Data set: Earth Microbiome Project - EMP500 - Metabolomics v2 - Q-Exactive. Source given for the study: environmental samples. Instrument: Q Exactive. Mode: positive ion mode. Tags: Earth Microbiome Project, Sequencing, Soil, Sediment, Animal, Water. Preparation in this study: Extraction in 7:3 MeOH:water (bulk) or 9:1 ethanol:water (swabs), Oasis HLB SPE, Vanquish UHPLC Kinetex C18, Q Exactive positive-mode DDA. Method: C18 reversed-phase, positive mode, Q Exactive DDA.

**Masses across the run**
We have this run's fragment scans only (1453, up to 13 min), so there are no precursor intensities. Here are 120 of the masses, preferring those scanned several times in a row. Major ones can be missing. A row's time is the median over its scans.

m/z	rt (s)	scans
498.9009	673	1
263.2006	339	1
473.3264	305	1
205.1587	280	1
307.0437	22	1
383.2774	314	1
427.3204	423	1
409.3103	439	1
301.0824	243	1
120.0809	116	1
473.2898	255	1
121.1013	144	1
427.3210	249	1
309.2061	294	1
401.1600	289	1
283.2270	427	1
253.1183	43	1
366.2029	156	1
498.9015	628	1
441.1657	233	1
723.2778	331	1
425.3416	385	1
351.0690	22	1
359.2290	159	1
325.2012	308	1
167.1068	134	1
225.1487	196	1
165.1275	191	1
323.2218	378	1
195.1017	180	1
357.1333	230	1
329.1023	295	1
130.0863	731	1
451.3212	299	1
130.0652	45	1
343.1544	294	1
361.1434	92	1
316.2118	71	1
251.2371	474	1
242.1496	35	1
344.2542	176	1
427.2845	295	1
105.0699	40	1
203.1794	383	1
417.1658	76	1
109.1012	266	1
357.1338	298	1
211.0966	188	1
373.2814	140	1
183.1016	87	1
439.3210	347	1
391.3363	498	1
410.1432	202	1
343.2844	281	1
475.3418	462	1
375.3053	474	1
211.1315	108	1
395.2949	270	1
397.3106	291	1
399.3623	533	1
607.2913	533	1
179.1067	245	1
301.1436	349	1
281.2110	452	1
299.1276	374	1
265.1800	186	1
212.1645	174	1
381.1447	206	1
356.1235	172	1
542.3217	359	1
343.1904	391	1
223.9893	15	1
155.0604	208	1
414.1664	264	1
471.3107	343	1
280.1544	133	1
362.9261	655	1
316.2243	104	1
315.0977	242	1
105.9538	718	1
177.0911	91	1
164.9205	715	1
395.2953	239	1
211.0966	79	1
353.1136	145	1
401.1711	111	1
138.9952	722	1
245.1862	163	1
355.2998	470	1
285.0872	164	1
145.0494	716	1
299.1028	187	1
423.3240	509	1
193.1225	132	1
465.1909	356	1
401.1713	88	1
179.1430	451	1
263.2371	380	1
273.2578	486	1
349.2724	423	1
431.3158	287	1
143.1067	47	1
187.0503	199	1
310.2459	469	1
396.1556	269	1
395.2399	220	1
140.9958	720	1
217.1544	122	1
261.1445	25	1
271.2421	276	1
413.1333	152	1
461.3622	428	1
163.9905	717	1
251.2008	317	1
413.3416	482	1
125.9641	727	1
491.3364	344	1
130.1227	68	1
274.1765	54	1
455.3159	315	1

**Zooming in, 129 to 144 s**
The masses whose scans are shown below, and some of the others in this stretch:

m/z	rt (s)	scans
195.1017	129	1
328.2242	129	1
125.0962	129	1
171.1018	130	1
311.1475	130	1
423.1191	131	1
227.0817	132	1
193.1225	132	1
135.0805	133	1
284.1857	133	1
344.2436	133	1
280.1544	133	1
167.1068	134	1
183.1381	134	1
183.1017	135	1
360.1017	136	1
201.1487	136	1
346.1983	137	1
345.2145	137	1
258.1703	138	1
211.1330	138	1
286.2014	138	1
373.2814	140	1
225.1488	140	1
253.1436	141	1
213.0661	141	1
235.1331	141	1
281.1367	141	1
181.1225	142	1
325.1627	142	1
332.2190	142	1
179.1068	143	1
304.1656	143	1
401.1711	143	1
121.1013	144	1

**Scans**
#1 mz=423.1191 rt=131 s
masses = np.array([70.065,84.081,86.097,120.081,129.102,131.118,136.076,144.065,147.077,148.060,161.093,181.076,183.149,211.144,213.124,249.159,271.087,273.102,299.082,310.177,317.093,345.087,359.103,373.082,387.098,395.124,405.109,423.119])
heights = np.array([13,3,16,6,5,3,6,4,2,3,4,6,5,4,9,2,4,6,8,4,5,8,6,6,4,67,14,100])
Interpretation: Likely formula C22H18N2O7 ([M+H]+, ion C22H19N2O7+). Estimated probability 0.87.
Peak assignments:
423.119 C22H19N2O7+ precursor
405.109 C22H17N2O6+ (loss of H2O)
395.124 C21H19N2O6+ (loss of CO)
387.098 C22H15N2O5+ (loss of 2 H2O)
373.082 C21H13N2O5+
359.103 C21H15N2O4+ (loss of CH2O2 + H2O)
345.087 C20H13N2O4+ (loss of C2H6O3)
317.093 C19H13N2O3+ (loss of C3H6O4)
299.082 C19H11N2O2+ (loss of C3H8O5)
273.102 C18H13N2O+ (loss of C4H6O6)
271.087 C18H11N2O+ (loss of C4H8O6)
181.076 C12H9N2+
148.060 C5H10NO4+
144.065 C6H10NO3+
136.076 C8H10NO+
120.081 C8H10N+
84.081 C5H10N+
70.065 C4H8N+

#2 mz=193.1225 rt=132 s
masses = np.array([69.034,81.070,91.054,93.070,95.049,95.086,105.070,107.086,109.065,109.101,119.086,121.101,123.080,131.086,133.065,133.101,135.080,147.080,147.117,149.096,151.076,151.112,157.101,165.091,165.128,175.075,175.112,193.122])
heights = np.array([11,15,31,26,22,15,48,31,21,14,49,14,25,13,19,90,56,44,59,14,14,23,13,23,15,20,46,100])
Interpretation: Ion formula C12H17O2+; adduct and structure open. Estimated probability 1.00.
Peak assignments:
193.122 C12H17O2+ precursor
175.112 C12H15O+ (loss of H2O)
165.128 C11H17O+ (loss of CO)
165.091 C10H13O2+ (loss of C2H4)
157.101 C12H13+ (loss of 2 H2O)
151.112 C10H15O+ (loss of C2H2O)
151.076 C9H11O2+ (loss of C3H6)
149.096 C10H13O+ (loss of C2H4O)
147.080 C10H11O+ (loss of C2H6O)
135.080 C9H11O+ (loss of C3H6O)
133.065 C9H9O+ (loss of C3H8O)
131.086 C10H11+ (loss of C2H6O2)
123.080 C8H11O+ (loss of C4H6O)
119.086 C9H11+ (loss of C3H6O2)
109.101 C8H13+ (loss of C4H4O2)
109.065 C7H9O+ (loss of C5H8O)
107.086 C8H11+ (loss of C4H6O2)
105.070 C8H9+ (loss of C4H8O2)
95.086 C7H11+ (loss of C5H6O2)
95.049 C6H7O+ (loss of C6H10O)
93.070 C7H9+ (loss of C5H8O2)
91.054 C7H7+ (loss of C5H10O2)
81.070 C6H9+ (loss of C6H8O2)
69.034 C4H5O+ (loss of C8H12O)

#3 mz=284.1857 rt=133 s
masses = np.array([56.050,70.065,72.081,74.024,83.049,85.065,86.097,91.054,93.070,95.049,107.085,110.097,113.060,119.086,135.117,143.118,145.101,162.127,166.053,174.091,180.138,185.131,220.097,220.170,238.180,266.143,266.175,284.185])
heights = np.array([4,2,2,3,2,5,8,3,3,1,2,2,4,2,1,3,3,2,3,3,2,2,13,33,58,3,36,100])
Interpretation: Ion formula C15H26NO4+; adduct and structure open. Estimated probability 0.99. Likely class: Carboxylic acids and derivatives.
Peak assignments:
284.185 C15H26NO4+ precursor
266.175 C15H24NO3+ (loss of H2O)
238.180 C14H24NO2+ (loss of CH2O2)
220.170 C14H22NO+ (loss of CH2O2 + H2O)
113.060 C6H9O2+ (loss of C9H17NO2)
93.070 C7H9+ (loss of C8H17NO4)
91.054 C7H7+ (loss of C8H19NO4)
86.097 C5H12N+ (loss of C10H14O4)
85.065 C5H9O+ (loss of C10H17NO3)
74.024 C2H4NO2+
56.050 C3H6N+

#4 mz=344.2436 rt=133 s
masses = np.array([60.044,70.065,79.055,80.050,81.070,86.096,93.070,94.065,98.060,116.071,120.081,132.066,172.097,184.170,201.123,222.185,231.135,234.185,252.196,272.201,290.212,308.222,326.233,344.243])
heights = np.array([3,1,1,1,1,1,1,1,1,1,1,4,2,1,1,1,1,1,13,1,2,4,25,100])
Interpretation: Likely formula C18H33NO5 ([M+H]+, ion C18H34NO5+). Estimated probability 0.95.
Peak assignments:
344.243 C18H34NO5+ precursor
326.233 C18H32NO4+ (loss of H2O)
308.222 C18H30NO3+ (loss of 2 H2O)
290.212 C18H28NO2+ (loss of 3 H2O)
252.196 C15H26NO2+ (loss of C3H8O3)
172.097 C8H14NO3+ (loss of C10H20O2)
132.066 C5H10NO3+
116.071 C5H10NO2+
70.065 C4H8N+
60.044 C2H6NO+

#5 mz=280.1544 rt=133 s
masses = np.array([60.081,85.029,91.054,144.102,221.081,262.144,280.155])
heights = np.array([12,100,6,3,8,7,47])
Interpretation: [M]+ of Phenylacetyl-carnitine (C15H22NO4); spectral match. C[N+](C)(C)CC(CC(=O)O)OC(=O)Cc1ccccc1 Stereochemistry is not determined.
Peak assignments:
280.155 C15H22NO4+ precursor
221.081 C12H13O4+ (loss of C3H9N)
144.102 C7H14NO2+ (loss of C8H8O2)
91.054 C7H7+ benzyl/tropylium
85.029 C4H5O2+ acylcarnitine marker
60.081 C3H10N+ protonated trimethylamine

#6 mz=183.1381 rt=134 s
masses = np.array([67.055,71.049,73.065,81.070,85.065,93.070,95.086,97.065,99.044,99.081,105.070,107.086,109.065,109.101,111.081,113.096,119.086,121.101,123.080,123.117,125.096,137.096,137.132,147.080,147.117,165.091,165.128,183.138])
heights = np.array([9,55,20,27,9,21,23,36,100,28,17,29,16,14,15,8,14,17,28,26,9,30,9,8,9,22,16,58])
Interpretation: Ion formula C11H19O2+; adduct and structure open. Estimated probability 1.00.
Peak assignments:
183.138 C11H19O2+ precursor
165.128 C11H17O+ (loss of H2O)
137.132 C10H17+ (loss of CH2O2)
137.096 C9H13O+ (loss of C2H6O)
125.096 C8H13O+ (loss of C3H6O)
123.117 C9H15+ (loss of C2H4O2)
123.080 C8H11O+ (loss of C3H8O)
119.086 C9H11+
113.096 C7H13O+ (loss of C4H6O)
111.081 C7H11O+ (loss of C4H8O)
109.101 C8H13+ (loss of C3H6O2)
109.065 C7H9O+ (loss of C4H10O)
107.086 C8H11+ (loss of C3H8O2)
105.070 C8H9+
99.081 C6H11O+ (loss of C5H8O)
99.044 C5H7O2+ (loss of C6H12)
97.065 C6H9O+ (loss of C5H10O)
95.086 C7H11+ (loss of C4H8O2)
93.070 C7H9+ (loss of C4H10O2)
85.065 C5H9O+ (loss of C6H10O)
81.070 C6H9+ (loss of C5H10O2)
73.065 C4H9O+ (loss of C7H10O)
71.049 C4H7O+ (loss of C7H12O)
67.055 C5H7+ (loss of C6H12O2)

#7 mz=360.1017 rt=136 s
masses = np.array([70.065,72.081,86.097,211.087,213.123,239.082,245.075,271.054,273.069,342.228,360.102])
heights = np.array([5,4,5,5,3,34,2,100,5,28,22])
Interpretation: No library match. Formula candidates: C17H18N3O4S+, score 0.77. If right, neutral C17H17N3O4S, [M+H]+. Assuming C17H18N3O4S+: assigned product ions: 273.069 C14H13N2O2S+, 271.054 C14H11N2O2S+, 239.082 C14H11N2O2+, 211.087 C13H11N2O+, 86.097 C5H12N+, 70.065 C4H8N+.

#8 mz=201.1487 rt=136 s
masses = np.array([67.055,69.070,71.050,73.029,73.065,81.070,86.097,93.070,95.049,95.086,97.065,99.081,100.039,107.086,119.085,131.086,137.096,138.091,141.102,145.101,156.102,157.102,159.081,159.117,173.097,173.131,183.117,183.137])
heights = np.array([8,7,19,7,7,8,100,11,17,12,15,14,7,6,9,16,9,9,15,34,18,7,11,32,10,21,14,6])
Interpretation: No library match. Formula: undetermined. Low-mass fragments fit 156.102 C8H14NO2+, 141.102 C7H13N2O+, 99.081 C6H11O+, 97.065 C6H9O+, 95.086 C7H11+, 81.070 C6H9+, 73.065 C4H9O+, 73.029 C3H5O2+, 71.050 C4H7O+, 69.070 C5H9+, 67.055 C5H7+.

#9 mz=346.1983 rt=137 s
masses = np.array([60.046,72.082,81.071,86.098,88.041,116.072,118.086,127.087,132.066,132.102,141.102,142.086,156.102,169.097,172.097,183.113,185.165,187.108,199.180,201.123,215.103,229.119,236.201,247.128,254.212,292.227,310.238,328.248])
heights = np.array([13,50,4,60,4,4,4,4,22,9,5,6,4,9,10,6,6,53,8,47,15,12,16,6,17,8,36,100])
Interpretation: Ion formula probably C15H28N3O6+. This scan alone may not settle the call.

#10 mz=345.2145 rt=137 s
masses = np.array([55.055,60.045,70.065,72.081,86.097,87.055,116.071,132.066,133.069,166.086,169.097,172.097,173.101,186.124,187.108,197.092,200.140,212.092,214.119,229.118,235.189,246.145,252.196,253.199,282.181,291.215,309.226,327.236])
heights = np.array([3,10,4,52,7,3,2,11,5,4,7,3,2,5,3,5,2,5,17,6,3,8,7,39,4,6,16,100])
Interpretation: Ion formula probably C15H29N4O5+. This scan alone may not settle the call.

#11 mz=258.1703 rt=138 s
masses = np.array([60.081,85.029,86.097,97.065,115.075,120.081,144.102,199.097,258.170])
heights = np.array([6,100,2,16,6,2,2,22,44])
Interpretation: CAR 6:1, C13H23NO4, [M+H]+; acylcarnitine by its class-specific fragments.
Peak assignments:
258.170 C13H24NO4+ precursor
199.097 C10H15O4+ (loss of C3H9N)
115.075 C6H11O2+ (loss of C7H13NO2)
97.065 C6H9O+ (loss of C7H15NO3)
85.029 C4H5O2+ (loss of C9H19NO2)
60.081 C3H10N+ (loss of C10H14O4)

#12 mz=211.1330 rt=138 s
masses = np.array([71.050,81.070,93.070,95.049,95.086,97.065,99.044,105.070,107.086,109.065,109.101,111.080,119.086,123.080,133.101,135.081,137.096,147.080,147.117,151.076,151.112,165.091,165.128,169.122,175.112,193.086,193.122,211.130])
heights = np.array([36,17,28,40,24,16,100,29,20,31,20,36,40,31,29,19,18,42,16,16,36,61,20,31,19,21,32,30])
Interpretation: Ion formula C12H19O3+; adduct and structure open. Estimated probability 1.00.
Peak assignments:
193.122 C12H17O2+ (loss of H2O)
175.112 C12H15O+ (loss of 2 H2O)
169.122 C10H17O2+ (loss of C2H2O)
165.128 C11H17O+ (loss of CH2O2)
165.091 C10H13O2+ (loss of C2H6O)
151.112 C10H15O+ (loss of C2H4O2)
151.076 C9H11O2+ (loss of C3H8O)
147.080 C10H11O+
137.096 C9H13O+ (loss of C3H6O2)
135.081 C9H11O+ (loss of C3H8O2)
123.080 C8H11O+ (loss of C4H8O2)
119.086 C9H11+ (loss of C3H8O3)
111.080 C7H11O+ (loss of C5H8O2)
109.101 C8H13+ (loss of C4H6O3)
109.065 C7H9O+ (loss of C5H10O2)
107.086 C8H11+ (loss of C4H8O3)
105.070 C8H9+ (loss of C4H10O3)
99.044 C5H7O2+ (loss of C7H12O)
97.065 C6H9O+ (loss of C6H10O2)
95.086 C7H11+ (loss of C5H8O3)
95.049 C6H7O+ (loss of C6H12O2)
93.070 C7H9+ (loss of C5H10O3)
81.070 C6H9+ (loss of C6H10O3)
71.050 C4H7O+ (loss of C8H12O2)

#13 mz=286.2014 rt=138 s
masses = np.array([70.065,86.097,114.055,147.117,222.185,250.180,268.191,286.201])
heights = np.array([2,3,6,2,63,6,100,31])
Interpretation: Ion formula C15H28NO4+; adduct and structure open. Estimated probability 1.00. Likely class: Carboxylic acids and derivatives.
Peak assignments:
286.201 C15H28NO4+ precursor
268.191 C15H26NO3+ (loss of H2O)
250.180 C15H24NO2+ (loss of 2 H2O)
222.185 C14H24NO+ (loss of CH2O2 + H2O)
114.055 C5H8NO2+ (loss of C10H20O2)

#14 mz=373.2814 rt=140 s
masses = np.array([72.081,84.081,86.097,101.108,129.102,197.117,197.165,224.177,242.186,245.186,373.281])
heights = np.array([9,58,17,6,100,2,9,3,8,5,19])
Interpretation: Tentatively Leu-Lys-Leu, CC(C)CC(N)C(=O)NC(CCCCN)C(=O)NC(CC(C)C)C(=O)O or a related isomer (C18H36N4O4, [M+H]+). Estimated probability 0.52. Likely class: Polypeptides.
Peak assignments:
373.281 C18H37N4O4+ precursor
245.186 C12H25N2O3+ (loss of C6H12N2O)
242.186 C12H24N3O2+ (loss of C6H13NO2)
197.165 C11H21N2O+ (loss of C7H16N2O3)
129.102 C6H13N2O+
101.108 C5H13N2+
86.097 C5H12N+
84.081 C5H10N+
72.081 C4H10N+

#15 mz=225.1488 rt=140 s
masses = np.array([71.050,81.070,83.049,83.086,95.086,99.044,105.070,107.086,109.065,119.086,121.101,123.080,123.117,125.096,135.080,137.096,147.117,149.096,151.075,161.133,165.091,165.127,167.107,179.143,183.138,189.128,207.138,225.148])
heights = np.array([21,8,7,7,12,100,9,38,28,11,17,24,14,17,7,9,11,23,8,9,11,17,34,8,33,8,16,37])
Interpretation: Ion formula C13H21O3+; adduct and structure open. Estimated probability 1.00.
Peak assignments:
225.148 C13H21O3+ precursor
207.138 C13H19O2+ (loss of H2O)
189.128 C13H17O+ (loss of 2 H2O)
183.138 C11H19O2+ (loss of C2H2O)
179.143 C12H19O+ (loss of CH2O2)
167.107 C10H15O2+ (loss of C3H6O)
165.127 C11H17O+ (loss of C2H4O2)
165.091 C10H13O2+ (loss of C3H8O)
161.133 C12H17+ (loss of CH2O2 + H2O)
151.075 C9H11O2+ (loss of C4H10O)
149.096 C10H13O+ (loss of C3H8O2)
137.096 C9H13O+ (loss of C4H8O2)
135.080 C9H11O+ (loss of C4H10O2)
125.096 C8H13O+ (loss of C5H8O2)
123.117 C9H15+ (loss of C4H6O3)
123.080 C8H11O+ (loss of C5H10O2)
119.086 C9H11+ (loss of C4H10O3)
109.065 C7H9O+ (loss of C6H12O2)
107.086 C8H11+ (loss of C5H10O3)
105.070 C8H9+ (loss of C5H12O3)
99.044 C5H7O2+ (loss of C8H14O)
95.086 C7H11+ (loss of C6H10O3)
83.086 C6H11+ (loss of C7H10O3)
83.049 C5H7O+ (loss of C8H14O2)
81.070 C6H9+ (loss of C7H12O3)
71.050 C4H7O+ (loss of C9H14O2)

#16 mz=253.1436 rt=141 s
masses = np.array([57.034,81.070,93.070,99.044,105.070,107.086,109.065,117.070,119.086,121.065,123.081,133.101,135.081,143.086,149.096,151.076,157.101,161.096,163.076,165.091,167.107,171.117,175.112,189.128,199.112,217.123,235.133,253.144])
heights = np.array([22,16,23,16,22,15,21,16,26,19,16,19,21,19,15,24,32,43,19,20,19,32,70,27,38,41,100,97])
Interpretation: Ion formula C14H21O4+; adduct and structure open. Estimated probability 1.00.
Peak assignments:
253.144 C14H21O4+ precursor
235.133 C14H19O3+ (loss of H2O)
217.123 C14H17O2+ (loss of 2 H2O)
199.112 C14H15O+ (loss of 3 H2O)
189.128 C13H17O+ (loss of CH2O2 + H2O)
175.112 C12H15O+ (loss of C2H6O3)
171.117 C13H15+
167.107 C10H15O2+ (loss of C4H6O2)
165.091 C10H13O2+ (loss of C4H8O2)
163.076 C10H11O2+ (loss of C4H10O2)
161.096 C11H13O+ (loss of C3H8O3)
157.101 C12H13+
151.076 C9H11O2+ (loss of C5H10O2)
149.096 C10H13O+ (loss of C4H8O3)
143.086 C11H11+
135.081 C9H11O+ (loss of C5H10O3)
123.081 C8H11O+ (loss of C6H10O3)
121.065 C8H9O+ (loss of C6H12O3)
119.086 C9H11+ (loss of C5H10O4)
117.070 C9H9+ (loss of C5H12O4)
109.065 C7H9O+ (loss of C7H12O3)
107.086 C8H11+ (loss of C6H10O4)
105.070 C8H9+ (loss of C6H12O4)
99.044 C5H7O2+ (loss of C9H14O2)
93.070 C7H9+ (loss of C7H12O4)
81.070 C6H9+ (loss of C8H12O4)
57.034 C3H5O+ (loss of C11H16O3)

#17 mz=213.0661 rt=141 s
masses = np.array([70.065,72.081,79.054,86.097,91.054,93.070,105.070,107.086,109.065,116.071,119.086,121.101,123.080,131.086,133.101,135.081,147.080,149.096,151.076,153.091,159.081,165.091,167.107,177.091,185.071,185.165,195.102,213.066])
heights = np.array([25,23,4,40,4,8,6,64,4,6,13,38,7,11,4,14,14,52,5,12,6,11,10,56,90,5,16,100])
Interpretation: Ion formula C12H9N2O2+; adduct and structure open. This scan alone may not settle the call.

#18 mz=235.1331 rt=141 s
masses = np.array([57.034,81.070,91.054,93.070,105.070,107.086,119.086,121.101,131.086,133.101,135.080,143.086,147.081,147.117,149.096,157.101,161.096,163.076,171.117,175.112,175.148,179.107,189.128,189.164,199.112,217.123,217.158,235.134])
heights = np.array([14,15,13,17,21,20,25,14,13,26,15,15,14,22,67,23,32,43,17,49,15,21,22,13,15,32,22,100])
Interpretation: Ion formula C14H19O3+; adduct and structure open. Estimated probability 1.00.
Peak assignments:
235.134 C14H19O3+ precursor
217.123 C14H17O2+ (loss of H2O)
199.112 C14H15O+ (loss of 2 H2O)
189.128 C13H17O+ (loss of CH2O2)
179.107 C11H15O2+ (loss of C3H4O)
175.112 C12H15O+ (loss of C2H4O2)
171.117 C13H15+ (loss of CH2O2 + H2O)
163.076 C10H11O2+ (loss of C4H8O)
161.096 C11H13O+ (loss of C3H6O2)
157.101 C12H13+ (loss of C2H6O3)
149.096 C10H13O+ (loss of C4H6O2)
147.081 C10H11O+ (loss of C4H8O2)
143.086 C11H11+ (loss of C3H8O3)
135.080 C9H11O+ (loss of C5H8O2)
131.086 C10H11+ (loss of C4H8O3)
119.086 C9H11+ (loss of C5H8O3)
107.086 C8H11+ (loss of C6H8O3)
105.070 C8H9+ (loss of C6H10O3)
93.070 C7H9+ (loss of C7H10O3)
91.054 C7H7+ (loss of C7H12O3)
81.070 C6H9+ (loss of C8H10O3)
57.034 C3H5O+ (loss of C11H14O2)

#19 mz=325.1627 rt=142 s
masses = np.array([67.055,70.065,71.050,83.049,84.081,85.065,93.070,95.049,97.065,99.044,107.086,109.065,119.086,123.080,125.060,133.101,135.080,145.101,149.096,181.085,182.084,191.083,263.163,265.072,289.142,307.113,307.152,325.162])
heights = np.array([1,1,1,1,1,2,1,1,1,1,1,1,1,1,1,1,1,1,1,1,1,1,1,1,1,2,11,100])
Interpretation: Ion formula probably C15H26NaO6+. Estimated probability 0.53.
Peak assignments:
325.162 C15H26NaO6+ precursor
307.152 C15H24NaO5+ (loss of H2O)
181.085 C8H14NaO3+ (loss of C7H12O3)
149.096 C10H13O+
135.080 C9H11O+
125.060 C7H9O2+
123.080 C8H11O+
119.086 C9H11+
109.065 C7H9O+
107.086 C8H11+
99.044 C5H7O2+
97.065 C6H9O+
95.049 C6H7O+
93.070 C7H9+
85.065 C5H9O+
83.049 C5H7O+
71.050 C4H7O+
67.055 C5H7+

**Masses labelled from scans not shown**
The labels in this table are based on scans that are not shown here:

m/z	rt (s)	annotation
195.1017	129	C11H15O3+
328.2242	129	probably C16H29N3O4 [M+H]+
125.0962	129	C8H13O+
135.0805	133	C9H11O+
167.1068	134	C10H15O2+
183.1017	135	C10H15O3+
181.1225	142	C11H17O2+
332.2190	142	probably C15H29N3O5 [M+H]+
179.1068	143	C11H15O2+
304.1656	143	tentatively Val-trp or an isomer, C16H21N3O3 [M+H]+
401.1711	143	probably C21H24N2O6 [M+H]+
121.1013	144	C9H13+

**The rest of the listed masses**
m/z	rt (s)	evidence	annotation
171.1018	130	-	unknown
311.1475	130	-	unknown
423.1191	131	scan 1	probably C22H18N2O7 [M+H]+
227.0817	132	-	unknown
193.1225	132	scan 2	C12H17O2+
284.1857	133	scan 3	C15H26NO4+
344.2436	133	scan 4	probably C18H33NO5 [M+H]+
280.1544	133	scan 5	putatively Phenylacetyl-carnitine, C15H22NO4 [M]+
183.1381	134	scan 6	C11H19O2+
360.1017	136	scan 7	unknown
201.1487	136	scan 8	unknown
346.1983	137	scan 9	tentatively C15H28N3O6+
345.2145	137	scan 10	tentatively C15H29N4O5+
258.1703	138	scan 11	CAR 6:1, C13H23NO4 [M+H]+
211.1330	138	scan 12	C12H19O3+
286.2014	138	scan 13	C15H28NO4+
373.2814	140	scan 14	tentatively Leu-Lys-Leu or an isomer, C18H36N4O4 [M+H]+
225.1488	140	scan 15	C13H21O3+
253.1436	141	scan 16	C14H21O4+
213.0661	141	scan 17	probably C12H9N2O2+
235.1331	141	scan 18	C14H19O3+
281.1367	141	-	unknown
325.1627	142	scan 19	tentatively C15H26NaO6+